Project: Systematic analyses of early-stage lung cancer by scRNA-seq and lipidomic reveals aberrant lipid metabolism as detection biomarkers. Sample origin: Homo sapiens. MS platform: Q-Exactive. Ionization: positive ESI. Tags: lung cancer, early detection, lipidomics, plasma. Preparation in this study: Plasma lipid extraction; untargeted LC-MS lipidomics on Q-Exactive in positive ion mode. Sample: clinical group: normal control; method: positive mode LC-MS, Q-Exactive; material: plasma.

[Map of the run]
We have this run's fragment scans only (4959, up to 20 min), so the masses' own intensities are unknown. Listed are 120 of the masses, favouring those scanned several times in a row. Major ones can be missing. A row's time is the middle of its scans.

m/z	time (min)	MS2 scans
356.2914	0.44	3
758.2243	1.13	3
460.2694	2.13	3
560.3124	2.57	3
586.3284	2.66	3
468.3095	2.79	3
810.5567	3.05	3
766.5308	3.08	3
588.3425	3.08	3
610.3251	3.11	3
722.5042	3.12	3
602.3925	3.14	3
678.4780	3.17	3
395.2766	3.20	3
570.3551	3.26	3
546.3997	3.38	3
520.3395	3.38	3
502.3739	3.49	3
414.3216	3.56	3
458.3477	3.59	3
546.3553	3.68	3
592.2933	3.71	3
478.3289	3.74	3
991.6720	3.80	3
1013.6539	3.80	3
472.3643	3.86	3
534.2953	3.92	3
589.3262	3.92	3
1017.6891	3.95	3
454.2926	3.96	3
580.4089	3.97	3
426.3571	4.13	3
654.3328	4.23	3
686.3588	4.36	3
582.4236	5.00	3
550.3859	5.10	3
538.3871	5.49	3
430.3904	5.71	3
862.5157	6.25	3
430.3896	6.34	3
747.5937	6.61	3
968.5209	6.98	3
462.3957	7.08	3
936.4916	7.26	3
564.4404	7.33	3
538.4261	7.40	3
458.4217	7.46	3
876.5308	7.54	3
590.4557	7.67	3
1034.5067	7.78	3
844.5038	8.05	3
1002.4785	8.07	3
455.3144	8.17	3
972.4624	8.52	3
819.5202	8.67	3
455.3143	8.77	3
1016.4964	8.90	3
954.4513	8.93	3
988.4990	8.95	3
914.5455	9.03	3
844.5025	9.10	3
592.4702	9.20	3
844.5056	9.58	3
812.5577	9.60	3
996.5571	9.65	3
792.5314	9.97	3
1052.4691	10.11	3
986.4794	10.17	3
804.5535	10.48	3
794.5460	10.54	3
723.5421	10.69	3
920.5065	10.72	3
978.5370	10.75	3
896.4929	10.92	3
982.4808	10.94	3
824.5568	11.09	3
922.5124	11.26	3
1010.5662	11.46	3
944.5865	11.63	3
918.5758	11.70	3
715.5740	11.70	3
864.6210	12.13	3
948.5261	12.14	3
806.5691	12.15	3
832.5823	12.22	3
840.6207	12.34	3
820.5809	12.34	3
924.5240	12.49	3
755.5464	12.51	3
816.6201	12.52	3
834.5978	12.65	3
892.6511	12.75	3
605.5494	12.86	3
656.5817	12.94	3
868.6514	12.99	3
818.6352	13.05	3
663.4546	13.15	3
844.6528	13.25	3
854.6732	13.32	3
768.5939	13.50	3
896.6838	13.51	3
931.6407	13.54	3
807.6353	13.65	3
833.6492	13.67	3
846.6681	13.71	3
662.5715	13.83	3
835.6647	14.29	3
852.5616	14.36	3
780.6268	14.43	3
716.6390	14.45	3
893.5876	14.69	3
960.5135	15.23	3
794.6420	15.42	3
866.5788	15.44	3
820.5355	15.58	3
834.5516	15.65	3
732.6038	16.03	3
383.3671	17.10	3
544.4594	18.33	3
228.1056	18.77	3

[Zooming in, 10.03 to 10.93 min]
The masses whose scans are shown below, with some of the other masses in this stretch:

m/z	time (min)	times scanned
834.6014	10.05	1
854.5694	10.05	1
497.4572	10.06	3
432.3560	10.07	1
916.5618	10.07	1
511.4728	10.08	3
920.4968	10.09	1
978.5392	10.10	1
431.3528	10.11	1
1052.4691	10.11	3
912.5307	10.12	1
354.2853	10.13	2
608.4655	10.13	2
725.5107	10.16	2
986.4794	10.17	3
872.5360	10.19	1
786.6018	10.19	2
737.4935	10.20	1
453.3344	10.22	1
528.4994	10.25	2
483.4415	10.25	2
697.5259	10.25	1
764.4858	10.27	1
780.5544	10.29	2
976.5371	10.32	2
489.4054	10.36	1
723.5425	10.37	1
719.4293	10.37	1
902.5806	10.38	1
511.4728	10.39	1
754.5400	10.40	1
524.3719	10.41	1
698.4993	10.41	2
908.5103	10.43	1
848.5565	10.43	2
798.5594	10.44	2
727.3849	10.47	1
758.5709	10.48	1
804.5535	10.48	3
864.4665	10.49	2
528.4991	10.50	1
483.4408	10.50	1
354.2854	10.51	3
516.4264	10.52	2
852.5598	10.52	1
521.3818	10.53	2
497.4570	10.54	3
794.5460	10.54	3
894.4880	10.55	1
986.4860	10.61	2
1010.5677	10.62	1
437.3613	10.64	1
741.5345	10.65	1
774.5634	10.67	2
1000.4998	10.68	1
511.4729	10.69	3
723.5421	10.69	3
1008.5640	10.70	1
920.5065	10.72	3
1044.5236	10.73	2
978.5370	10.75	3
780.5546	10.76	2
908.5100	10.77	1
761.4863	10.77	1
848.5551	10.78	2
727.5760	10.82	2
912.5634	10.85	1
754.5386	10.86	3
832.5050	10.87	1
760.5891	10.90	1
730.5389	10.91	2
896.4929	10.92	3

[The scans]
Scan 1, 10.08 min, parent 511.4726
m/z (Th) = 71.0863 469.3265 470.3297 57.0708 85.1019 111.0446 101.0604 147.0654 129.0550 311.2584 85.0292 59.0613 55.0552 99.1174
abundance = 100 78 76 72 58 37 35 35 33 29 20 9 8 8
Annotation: The ion is C32H63O4+. Confidence 0.99. Class: Fatty Acyls.
Peak assignments:
  55.0552 C4H7+
  57.0708 C4H9+
  71.0863 C5H11+
  85.0292 C4H5O2+
  85.1019 C6H13+
  99.1174 C7H15+
  101.0604 C5H9O2+
  111.0446 C6H7O2+
  129.0550 C6H9O3+
  147.0654 C6H11O4+
  311.2584 C19H35O3+

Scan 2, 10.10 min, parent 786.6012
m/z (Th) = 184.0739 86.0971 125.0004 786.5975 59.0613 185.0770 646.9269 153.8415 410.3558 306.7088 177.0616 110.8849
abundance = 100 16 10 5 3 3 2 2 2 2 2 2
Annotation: PC 36:2, C44H84NO8P, [M+H]+; phosphatidylcholine by its class-specific fragments.
Peak assignments:
  86.0971 C5H12N+
  125.0004 C2H6O4P+
  786.5975 C44H85NO8P+ precursor

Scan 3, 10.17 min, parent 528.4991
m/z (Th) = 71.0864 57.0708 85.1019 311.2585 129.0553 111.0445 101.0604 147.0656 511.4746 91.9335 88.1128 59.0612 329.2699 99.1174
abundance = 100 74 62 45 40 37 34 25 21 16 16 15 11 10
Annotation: The ion is C32H66NO4+. Confidence 1.00.
Peak assignments:
  57.0708 C4H9+
  71.0864 C5H11+
  85.1019 C6H13+
  99.1174 C7H15+
  101.0604 C5H9O2+
  111.0445 C6H7O2+
  129.0553 C6H9O3+
  147.0656 C6H11O4+
  329.2699 C19H37O4+
  511.4746 C32H63O4+ (NH3 lost)

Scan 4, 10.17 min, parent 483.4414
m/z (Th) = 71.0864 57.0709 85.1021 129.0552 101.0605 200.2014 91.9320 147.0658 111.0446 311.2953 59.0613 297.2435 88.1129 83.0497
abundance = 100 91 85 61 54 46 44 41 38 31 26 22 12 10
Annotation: Likely formula C30H58O4 ([M+H]+, ion C30H59O4+). Confidence 0.96. Class: Fatty Acyls.
Candidates for C30H58O4 [M+H]+, with the chance of each:
  bis(10-methylundecyl) hexanedioate, CC(C)CCCCCCCCCOC(=O)CCCCC(=O)OCCCCCCCCCC(C)C 0.24
  didodecyl hexanedioate, CCCCCCCCCCCCOC(=O)CCCCC(=O)OCCCCCCCCCCCC 0.09
  bis(2-ethyldecyl) hexanedioate, CCCCCCCCC(CC)COC(=O)CCCCC(=O)OCC(CC)CCCCCCCC 0.05
  bis(2-butyloctyl) hexanedioate, CCCCCCC(CCCC)COC(=O)CCCCC(=O)OCC(CCCC)CCCCCC 0.04
  something else 0.58
Peak assignments:
  57.0709 C4H9+
  71.0864 C5H11+
  83.0497 C5H7O+
  85.1021 C6H13+
  101.0605 C5H9O2+
  111.0446 C6H7O2+
  129.0552 C6H9O3+
  147.0658 C6H11O4+
  297.2435 C18H33O3+
  311.2953 C20H39O2+

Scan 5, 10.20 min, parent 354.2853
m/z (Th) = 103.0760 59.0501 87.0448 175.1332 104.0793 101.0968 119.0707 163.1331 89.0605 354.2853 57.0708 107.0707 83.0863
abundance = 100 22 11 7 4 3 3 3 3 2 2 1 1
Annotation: Likely formula C17H36O6 ([M+NH4]+, ion C17H40NO6+). Confidence 0.95. Class: Organooxygen compounds.
Candidates for C17H36O6 [M+NH4]+, with the chance of each:
  CCCCOCCOCCOCOCCOCCOCCCC 0.42
  something else 0.58
Peak assignments:
  59.0501 C3H7O+
  87.0448 C4H7O2+
  103.0760 C5H11O2+
  175.1332 C9H19O3+
  354.2853 C17H40NO6+ precursor

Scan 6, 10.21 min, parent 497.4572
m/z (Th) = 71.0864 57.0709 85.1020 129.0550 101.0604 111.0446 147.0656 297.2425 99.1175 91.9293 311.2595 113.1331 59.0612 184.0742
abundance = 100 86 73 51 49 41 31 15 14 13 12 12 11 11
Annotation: The ion is C31H61O4+. Confidence 0.99.
Peak assignments:
  57.0709 C4H9+
  71.0864 C5H11+
  85.1020 C6H13+
  99.1175 C7H15+
  101.0604 C5H9O2+
  111.0446 C6H7O2+
  113.1331 C8H17+
  129.0550 C6H9O3+
  147.0656 C6H11O4+
  297.2425 C18H33O3+
  311.2595 C19H35O3+

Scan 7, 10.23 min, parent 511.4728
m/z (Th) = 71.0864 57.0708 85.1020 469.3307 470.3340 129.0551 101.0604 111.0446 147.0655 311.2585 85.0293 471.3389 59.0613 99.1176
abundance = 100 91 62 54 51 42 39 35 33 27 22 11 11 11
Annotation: The ion is C32H63O4+. Confidence 0.99. Class: Fatty Acyls.
Peak assignments:
  57.0708 C4H9+
  71.0864 C5H11+
  85.0293 C4H5O2+
  85.1020 C6H13+
  99.1176 C7H15+
  101.0604 C5H9O2+
  111.0446 C6H7O2+
  129.0551 C6H9O3+
  147.0655 C6H11O4+
  311.2585 C19H35O3+

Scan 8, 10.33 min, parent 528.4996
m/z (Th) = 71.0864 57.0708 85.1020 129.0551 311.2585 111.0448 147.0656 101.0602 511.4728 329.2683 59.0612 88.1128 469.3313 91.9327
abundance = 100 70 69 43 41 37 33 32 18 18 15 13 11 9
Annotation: The ion is C32H66NO4+. Confidence 1.00.
Peak assignments:
  57.0708 C4H9+
  71.0864 C5H11+
  85.1020 C6H13+
  101.0602 C5H9O2+
  111.0448 C6H7O2+
  129.0551 C6H9O3+
  147.0656 C6H11O4+
  329.2683 C19H37O4+
  511.4728 C32H63O4+ (NH3 lost)

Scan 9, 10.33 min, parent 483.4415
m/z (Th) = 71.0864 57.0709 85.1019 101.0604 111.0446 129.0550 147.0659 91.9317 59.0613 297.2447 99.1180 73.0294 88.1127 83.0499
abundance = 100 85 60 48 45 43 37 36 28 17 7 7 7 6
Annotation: Likely formula C30H58O4 ([M+H]+, ion C30H59O4+). Confidence 0.97. Class: Fatty Acyls.
Candidates for C30H58O4 [M+H]+, with the chance of each:
  bis(10-methylundecyl) hexanedioate, CC(C)CCCCCCCCCOC(=O)CCCCC(=O)OCCCCCCCCCC(C)C 0.24
  didodecyl hexanedioate, CCCCCCCCCCCCOC(=O)CCCCC(=O)OCCCCCCCCCCCC 0.09
  bis(2-ethyldecyl) hexanedioate, CCCCCCCCC(CC)COC(=O)CCCCC(=O)OCC(CC)CCCCCCCC 0.05
  bis(2-butyloctyl) hexanedioate, CCCCCCC(CCCC)COC(=O)CCCCC(=O)OCC(CCCC)CCCCCC 0.04
  something else 0.58
Peak assignments:
  57.0709 C4H9+
  71.0864 C5H11+
  73.0294 C3H5O2+
  83.0499 C5H7O+
  85.1019 C6H13+
  99.1180 C7H15+
  101.0604 C5H9O2+
  111.0446 C6H7O2+
  129.0550 C6H9O3+
  147.0659 C6H11O4+
  297.2447 C18H33O3+

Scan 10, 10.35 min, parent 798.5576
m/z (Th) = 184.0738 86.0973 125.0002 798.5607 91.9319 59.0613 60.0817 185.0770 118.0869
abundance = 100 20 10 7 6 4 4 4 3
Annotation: Lipid PC 36:4;O (C44H80NO9P, [M+H]+); chains and positions are not fixed. Confidence 0.96.
Peak assignments:
  86.0973 C5H12N+
  125.0002 C2H6O4P+
  798.5607 C44H81NO9P+ precursor

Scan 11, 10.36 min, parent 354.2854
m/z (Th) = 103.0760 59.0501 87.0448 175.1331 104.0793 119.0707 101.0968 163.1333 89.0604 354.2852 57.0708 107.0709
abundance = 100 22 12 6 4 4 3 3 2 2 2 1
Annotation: Likely formula C17H36O6 ([M+NH4]+, ion C17H40NO6+). Confidence 0.95. Class: Organooxygen compounds.
Candidates for C17H36O6 [M+NH4]+, with the chance of each:
  CCCCOCCOCCOCOCCOCCOCCCC 0.42
  something else 0.58
Peak assignments:
  59.0501 C3H7O+
  87.0448 C4H7O2+
  103.0760 C5H11O2+
  175.1331 C9H19O3+
  354.2852 C17H40NO6+ precursor

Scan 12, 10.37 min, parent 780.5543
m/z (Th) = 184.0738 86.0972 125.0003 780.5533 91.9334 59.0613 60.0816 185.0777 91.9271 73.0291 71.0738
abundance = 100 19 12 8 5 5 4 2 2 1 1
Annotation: phosphatidylcholine; PC 36:5; C44H78NO8P; [M+H]+. Sum composition; the individual chains are not resolved.
Peak assignments:
  60.0816 C3H10N+
  86.0972 C5H12N+
  125.0003 C2H6O4P+
  780.5533 C44H79NO8P+ precursor

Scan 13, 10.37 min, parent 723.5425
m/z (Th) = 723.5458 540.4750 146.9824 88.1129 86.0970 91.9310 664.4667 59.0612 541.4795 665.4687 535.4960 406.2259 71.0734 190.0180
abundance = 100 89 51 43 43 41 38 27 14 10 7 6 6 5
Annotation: Lipid SM 34:2;O2 (C39H77N2O6P, [M+Na]+); chains and positions are not fixed. Confidence 0.98.
Peak assignments:
  59.0612 C2H7N2+
  86.0970 C5H12N+
  88.1129 C5H14N+
  146.9824 C2H5NaO4P+
  664.4667 C36H68NNaO6P+ (C3H9N lost)
  723.5458 C39H77N2NaO6P+ precursor

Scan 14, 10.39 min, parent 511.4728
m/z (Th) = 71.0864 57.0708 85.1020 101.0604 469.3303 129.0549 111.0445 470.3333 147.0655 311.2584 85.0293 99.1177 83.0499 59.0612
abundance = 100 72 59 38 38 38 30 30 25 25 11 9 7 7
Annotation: The ion is C32H63O4+. Confidence 0.99.
Peak assignments:
  57.0708 C4H9+
  71.0864 C5H11+
  83.0499 C5H7O+
  85.0293 C4H5O2+
  85.1020 C6H13+
  99.1177 C7H15+
  101.0604 C5H9O2+
  111.0445 C6H7O2+
  129.0549 C6H9O3+
  147.0655 C6H11O4+
  311.2584 C19H35O3+

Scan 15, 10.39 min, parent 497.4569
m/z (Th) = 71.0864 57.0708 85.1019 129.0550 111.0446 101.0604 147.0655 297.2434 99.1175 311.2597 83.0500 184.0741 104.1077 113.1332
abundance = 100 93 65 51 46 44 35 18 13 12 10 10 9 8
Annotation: The ion is C31H61O4+. Confidence 0.99. Class: Fatty Acyls.
Peak assignments:
  57.0708 C4H9+
  71.0864 C5H11+
  83.0500 C5H7O+
  85.1019 C6H13+
  99.1175 C7H15+
  101.0604 C5H9O2+
  111.0446 C6H7O2+
  113.1332 C8H17+
  129.0550 C6H9O3+
  147.0655 C6H11O4+
  297.2434 C18H33O3+
  311.2597 C19H35O3+

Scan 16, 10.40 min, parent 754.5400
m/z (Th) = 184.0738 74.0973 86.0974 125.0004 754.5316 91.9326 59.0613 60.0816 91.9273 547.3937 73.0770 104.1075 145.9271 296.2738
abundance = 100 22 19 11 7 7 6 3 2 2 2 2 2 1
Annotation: Level 3: PC 34:4 | C42H76NO8P | [M+H]+.
Peak assignments:
  74.0973 C4H12N+
  86.0974 C5H12N+
  125.0004 C2H6O4P+

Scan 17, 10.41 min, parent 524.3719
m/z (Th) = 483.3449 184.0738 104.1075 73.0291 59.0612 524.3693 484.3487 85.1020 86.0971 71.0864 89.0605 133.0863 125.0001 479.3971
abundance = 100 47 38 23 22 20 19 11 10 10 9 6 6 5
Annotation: Fragments are those of a lysophosphatidylcholine. Mass fits LPC 18:0, C26H54NO7P, as [M+H]+. Branching and the place of the chain on the backbone are not determined.
Peak assignments:
  71.0864 C5H11+
  73.0291 C3H5O2+
  85.1020 C6H13+
  86.0971 C5H12N+
  104.1075 C5H14NO+
  125.0001 C2H6O4P+
  483.3449 C24H52O7P+ (C2H3N lost)
  524.3693 C26H55NO7P+ precursor

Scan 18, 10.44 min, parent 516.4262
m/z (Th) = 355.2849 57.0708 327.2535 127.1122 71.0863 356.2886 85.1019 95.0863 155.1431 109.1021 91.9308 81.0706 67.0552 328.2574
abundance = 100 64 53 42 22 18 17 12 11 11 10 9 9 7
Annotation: Likely formula C29H54O6 ([M+NH4]+, ion C29H58NO6+). Confidence 0.97.
Peak assignments:
  57.0708 C4H9+
  67.0552 C5H7+
  71.0863 C5H11+
  81.0706 C6H9+
  85.1019 C6H13+
  95.0863 C7H11+
  109.1021 C8H13+
  127.1122 C8H15O+
  155.1431 C10H19O+
  327.2535 C19H35O4+
  355.2849 C21H39O4+

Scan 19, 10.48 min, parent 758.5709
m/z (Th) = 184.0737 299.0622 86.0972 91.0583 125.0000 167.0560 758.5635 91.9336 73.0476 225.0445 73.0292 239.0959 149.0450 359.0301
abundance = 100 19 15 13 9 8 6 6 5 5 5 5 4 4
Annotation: [M+H]+ of PC 34:2, C42H80NO8P (rule-based lipid annotation). Sum composition; the individual chains are not resolved.
Peak assignments:
  73.0292 C3H5O2+
  86.0972 C5H12N+
  125.0000 C2H6O4P+
  149.0450 C5H9O5+

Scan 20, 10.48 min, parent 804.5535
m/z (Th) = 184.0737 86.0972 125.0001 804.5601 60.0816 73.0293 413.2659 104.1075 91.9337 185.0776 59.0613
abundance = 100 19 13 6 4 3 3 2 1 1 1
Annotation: Lipid: PC 38:7 (C46H78NO8P, [M+H]+).
Peak assignments:
  60.0816 C3H10N+
  86.0972 C5H12N+
  125.0001 C2H6O4P+
  804.5601 C46H79NO8P+ precursor

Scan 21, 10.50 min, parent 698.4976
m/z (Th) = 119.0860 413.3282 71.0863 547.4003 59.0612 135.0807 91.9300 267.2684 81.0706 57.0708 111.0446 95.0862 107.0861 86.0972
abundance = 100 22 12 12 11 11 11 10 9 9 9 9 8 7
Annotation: Likely formula C42H64O7 ([M+NH4]+, ion C42H68NO7+). Confidence 0.91.
Candidates for C42H64O7 [M+NH4]+, with the chance of each:
  CCCCCCCCCCCCCCCCCC(=O)OCC(O)C1OC(c2ccc(C)c(C)c2)OC2COC(c3ccc(C)c(C)c3)OC21 0.47
  something else 0.53
Peak assignments:
  57.0708 C4H9+
  71.0863 C5H11+
  81.0706 C6H9+
  95.0862 C7H11+
  107.0861 C8H11+
  111.0446 C6H7O2+
  119.0860 C9H11+
  135.0807 C9H11O+
  267.2684 C18H35O+
  413.3282 C24H45O5+
  547.4003 C33H55O6+

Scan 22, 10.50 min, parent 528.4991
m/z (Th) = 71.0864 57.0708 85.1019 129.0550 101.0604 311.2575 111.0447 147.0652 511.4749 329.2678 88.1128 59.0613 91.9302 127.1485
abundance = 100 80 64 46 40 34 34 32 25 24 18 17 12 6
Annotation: Likely formula C32H62O4 ([M+NH4]+, ion C32H66NO4+). Confidence 0.99. Class: Fatty Acyls.
Candidates for C32H62O4 [M+NH4]+, with the chance of each:
  bis(11-methyldodecyl) hexanedioate, CC(C)CCCCCCCCCCOC(=O)CCCCC(=O)OCCCCCCCCCCC(C)C 0.23
  ditridecyl hexanedioate, CCCCCCCCCCCCCOC(=O)CCCCC(=O)OCCCCCCCCCCCCC 0.06
  bis(3-butylnonyl) hexanedioate, CCCCCCC(CCCC)CCOC(=O)CCCCC(=O)OCCC(CCCC)CCCCCC 0.05
  something else 0.66
Peak assignments:
  57.0708 C4H9+
  71.0864 C5H11+
  85.1019 C6H13+
  101.0604 C5H9O2+
  111.0447 C6H7O2+
  127.1485 C9H19+
  129.0550 C6H9O3+
  147.0652 C6H11O4+
  511.4749 C32H63O4+ (NH3 lost)

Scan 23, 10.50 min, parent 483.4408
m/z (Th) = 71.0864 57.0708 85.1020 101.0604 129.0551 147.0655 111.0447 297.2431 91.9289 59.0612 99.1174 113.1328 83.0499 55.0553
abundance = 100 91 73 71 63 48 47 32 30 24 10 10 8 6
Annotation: Likely formula C30H58O4 ([M+H]+, ion C30H59O4+). Confidence 0.98. Class: Fatty Acyls.
Candidates for C30H58O4 [M+H]+, with the chance of each:
  bis(10-methylundecyl) hexanedioate, CC(C)CCCCCCCCCOC(=O)CCCCC(=O)OCCCCCCCCCC(C)C 0.24
  didodecyl hexanedioate, CCCCCCCCCCCCOC(=O)CCCCC(=O)OCCCCCCCCCCCC 0.09
  bis(2-ethyldecyl) hexanedioate, CCCCCCCCC(CC)COC(=O)CCCCC(=O)OCC(CC)CCCCCCCC 0.05
  bis(2-butyloctyl) hexanedioate, CCCCCCC(CCCC)COC(=O)CCCCC(=O)OCC(CCCC)CCCCCC 0.04
  something else 0.58
Peak assignments:
  55.0553 C4H7+
  57.0708 C4H9+
  71.0864 C5H11+
  83.0499 C5H7O+
  85.1020 C6H13+
  99.1174 C7H15+
  101.0604 C5H9O2+
  111.0447 C6H7O2+
  113.1328 C8H17+
  129.0551 C6H9O3+
  147.0655 C6H11O4+
  297.2431 C18H33O3+

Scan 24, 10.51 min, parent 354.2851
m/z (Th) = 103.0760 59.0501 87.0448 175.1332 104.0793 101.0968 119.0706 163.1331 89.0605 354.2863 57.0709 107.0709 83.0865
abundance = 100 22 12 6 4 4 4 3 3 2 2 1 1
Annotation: Likely formula C17H36O6 ([M+NH4]+, ion C17H40NO6+). Confidence 0.95. Class: Organooxygen compounds.
Candidates for C17H36O6 [M+NH4]+, with the chance of each:
  CCCCOCCOCCOCOCCOCCOCCCC 0.42
  something else 0.58
Peak assignments:
  59.0501 C3H7O+
  87.0448 C4H7O2+
  103.0760 C5H11O2+
  175.1332 C9H19O3+
  354.2863 C17H40NO6+ precursor

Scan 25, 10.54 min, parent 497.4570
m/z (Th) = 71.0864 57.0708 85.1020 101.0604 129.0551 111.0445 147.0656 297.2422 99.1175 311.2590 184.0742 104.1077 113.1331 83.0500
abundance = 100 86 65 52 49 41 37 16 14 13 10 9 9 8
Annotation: The ion is C31H61O4+. Confidence 0.99. Class: Fatty Acyls.
Peak assignments:
  57.0708 C4H9+
  71.0864 C5H11+
  83.0500 C5H7O+
  85.1020 C6H13+
  99.1175 C7H15+
  101.0604 C5H9O2+
  111.0445 C6H7O2+
  113.1331 C8H17+
  129.0551 C6H9O3+
  147.0656 C6H11O4+
  297.2422 C18H33O3+
  311.2590 C19H35O3+

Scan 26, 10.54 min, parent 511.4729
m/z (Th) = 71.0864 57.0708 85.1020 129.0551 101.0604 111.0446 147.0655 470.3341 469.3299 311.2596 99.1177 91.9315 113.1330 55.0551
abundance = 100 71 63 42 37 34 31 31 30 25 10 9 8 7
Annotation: The ion is C32H63O4+. Confidence 0.99. Class: Fatty Acyls.
Peak assignments:
  55.0551 C4H7+
  57.0708 C4H9+
  71.0864 C5H11+
  85.1020 C6H13+
  99.1177 C7H15+
  101.0604 C5H9O2+
  111.0446 C6H7O2+
  113.1330 C8H17+
  129.0551 C6H9O3+
  147.0655 C6H11O4+
  311.2596 C19H35O3+

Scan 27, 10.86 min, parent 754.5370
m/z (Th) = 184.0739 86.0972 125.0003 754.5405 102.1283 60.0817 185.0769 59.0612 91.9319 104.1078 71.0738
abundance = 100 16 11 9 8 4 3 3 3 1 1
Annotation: phosphatidylcholine; PC 34:4; C42H76NO8P; [M+H]+.
Peak assignments:
  86.0972 C5H12N+
  102.1283 C6H16N+
  125.0003 C2H6O4P+
  754.5405 C42H77NO8P+ precursor

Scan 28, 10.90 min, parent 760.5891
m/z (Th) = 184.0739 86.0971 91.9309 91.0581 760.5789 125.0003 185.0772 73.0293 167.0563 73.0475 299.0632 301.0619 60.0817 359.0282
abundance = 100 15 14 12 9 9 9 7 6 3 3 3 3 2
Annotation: Lipid: PC 34:1 (C42H82NO8P, [M+H]+).
Peak assignments:
  73.0293 C3H5O2+
  86.0971 C5H12N+
  125.0003 C2H6O4P+

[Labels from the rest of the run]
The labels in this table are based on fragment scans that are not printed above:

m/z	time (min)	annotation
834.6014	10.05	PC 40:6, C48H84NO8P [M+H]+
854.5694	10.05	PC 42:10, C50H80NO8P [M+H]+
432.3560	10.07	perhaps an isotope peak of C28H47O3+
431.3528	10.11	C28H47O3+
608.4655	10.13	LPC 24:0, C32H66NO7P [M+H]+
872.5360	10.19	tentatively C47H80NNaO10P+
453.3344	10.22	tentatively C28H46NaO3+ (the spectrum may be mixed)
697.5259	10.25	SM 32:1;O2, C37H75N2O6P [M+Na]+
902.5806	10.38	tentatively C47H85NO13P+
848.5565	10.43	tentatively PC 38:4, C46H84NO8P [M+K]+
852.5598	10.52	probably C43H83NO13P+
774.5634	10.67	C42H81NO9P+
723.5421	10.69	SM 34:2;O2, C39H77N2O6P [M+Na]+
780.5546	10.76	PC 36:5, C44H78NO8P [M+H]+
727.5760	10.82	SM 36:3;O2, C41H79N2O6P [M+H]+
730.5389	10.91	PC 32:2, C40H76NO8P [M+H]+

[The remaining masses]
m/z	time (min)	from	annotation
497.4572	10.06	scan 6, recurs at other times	C31H61O4+ (perhaps background, or a peak's tail)
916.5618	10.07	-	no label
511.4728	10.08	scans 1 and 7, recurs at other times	C32H63O4+ (perhaps background, or a peak's tail)
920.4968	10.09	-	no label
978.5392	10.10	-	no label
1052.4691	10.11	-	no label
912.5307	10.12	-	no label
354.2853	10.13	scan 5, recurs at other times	probably C17H36O6 [M+NH4]+ (perhaps background, or a peak's tail)
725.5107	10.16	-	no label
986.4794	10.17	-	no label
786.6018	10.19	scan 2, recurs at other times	PC 36:2, C44H84NO8P [M+H]+ (perhaps background, or a peak's tail)
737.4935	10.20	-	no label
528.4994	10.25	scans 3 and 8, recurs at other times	C32H66NO4+ (perhaps background, or a peak's tail)
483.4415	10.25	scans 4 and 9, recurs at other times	probably C30H58O4 [M+H]+ (perhaps background, or a peak's tail)
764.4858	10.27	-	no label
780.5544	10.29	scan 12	PC 36:5, C44H78NO8P [M+H]+
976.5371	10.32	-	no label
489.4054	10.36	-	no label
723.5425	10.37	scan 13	SM 34:2;O2, C39H77N2O6P [M+Na]+
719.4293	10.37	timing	probably [M+K]+ of the molecule that gives 698.4993 (C42H64O7)
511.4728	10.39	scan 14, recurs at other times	C32H63O4+ (perhaps background, or a peak's tail)
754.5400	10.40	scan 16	PC 34:4, C42H76NO8P [M+H]+
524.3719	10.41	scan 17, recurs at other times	LPC 18:0, C26H54NO7P [M+H]+ (perhaps background, or a peak's tail)
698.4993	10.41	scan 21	probably C42H64O7 [M+NH4]+
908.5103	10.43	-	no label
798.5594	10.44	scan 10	PC 36:4;O, C44H80NO9P [M+H]+
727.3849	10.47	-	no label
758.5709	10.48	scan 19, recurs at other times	PC 34:2, C42H80NO8P [M+H]+ (perhaps background, or a peak's tail)
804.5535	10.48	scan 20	PC 38:7, C46H78NO8P [M+H]+
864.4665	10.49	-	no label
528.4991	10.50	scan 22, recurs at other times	probably C32H62O4 [M+NH4]+ (perhaps background, or a peak's tail)
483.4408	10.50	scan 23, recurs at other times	probably C30H58O4 [M+H]+ (perhaps background, or a peak's tail)
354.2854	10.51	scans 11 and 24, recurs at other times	probably C17H36O6 [M+NH4]+ (perhaps background, or a peak's tail)
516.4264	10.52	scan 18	probably C29H54O6 [M+NH4]+
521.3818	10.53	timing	probably [M+Na]+ of the molecule that gives 516.4264 (C29H54O6)
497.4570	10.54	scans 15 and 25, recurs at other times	C31H61O4+ (perhaps background, or a peak's tail)
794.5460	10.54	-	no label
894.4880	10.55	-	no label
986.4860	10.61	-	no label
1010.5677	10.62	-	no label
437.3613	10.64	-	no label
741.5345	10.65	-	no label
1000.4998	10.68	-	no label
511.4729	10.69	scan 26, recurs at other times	C32H63O4+ (perhaps background, or a peak's tail)
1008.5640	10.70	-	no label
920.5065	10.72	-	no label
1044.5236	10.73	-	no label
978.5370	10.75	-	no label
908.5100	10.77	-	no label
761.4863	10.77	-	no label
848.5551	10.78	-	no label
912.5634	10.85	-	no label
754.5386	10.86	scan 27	PC 34:4, C42H76NO8P [M+H]+
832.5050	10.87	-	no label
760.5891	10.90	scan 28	PC 34:1, C42H82NO8P [M+H]+
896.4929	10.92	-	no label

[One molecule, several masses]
- At 10.41 min, 2 masses probably come from one molecule, C42H64O7: 698.4993 [M+NH4]+ and 719.4293 [M+K]+.
- At 10.52 min, 2 masses probably come from one molecule, C29H54O6: 516.4264 [M+NH4]+ and 521.3818 [M+Na]+.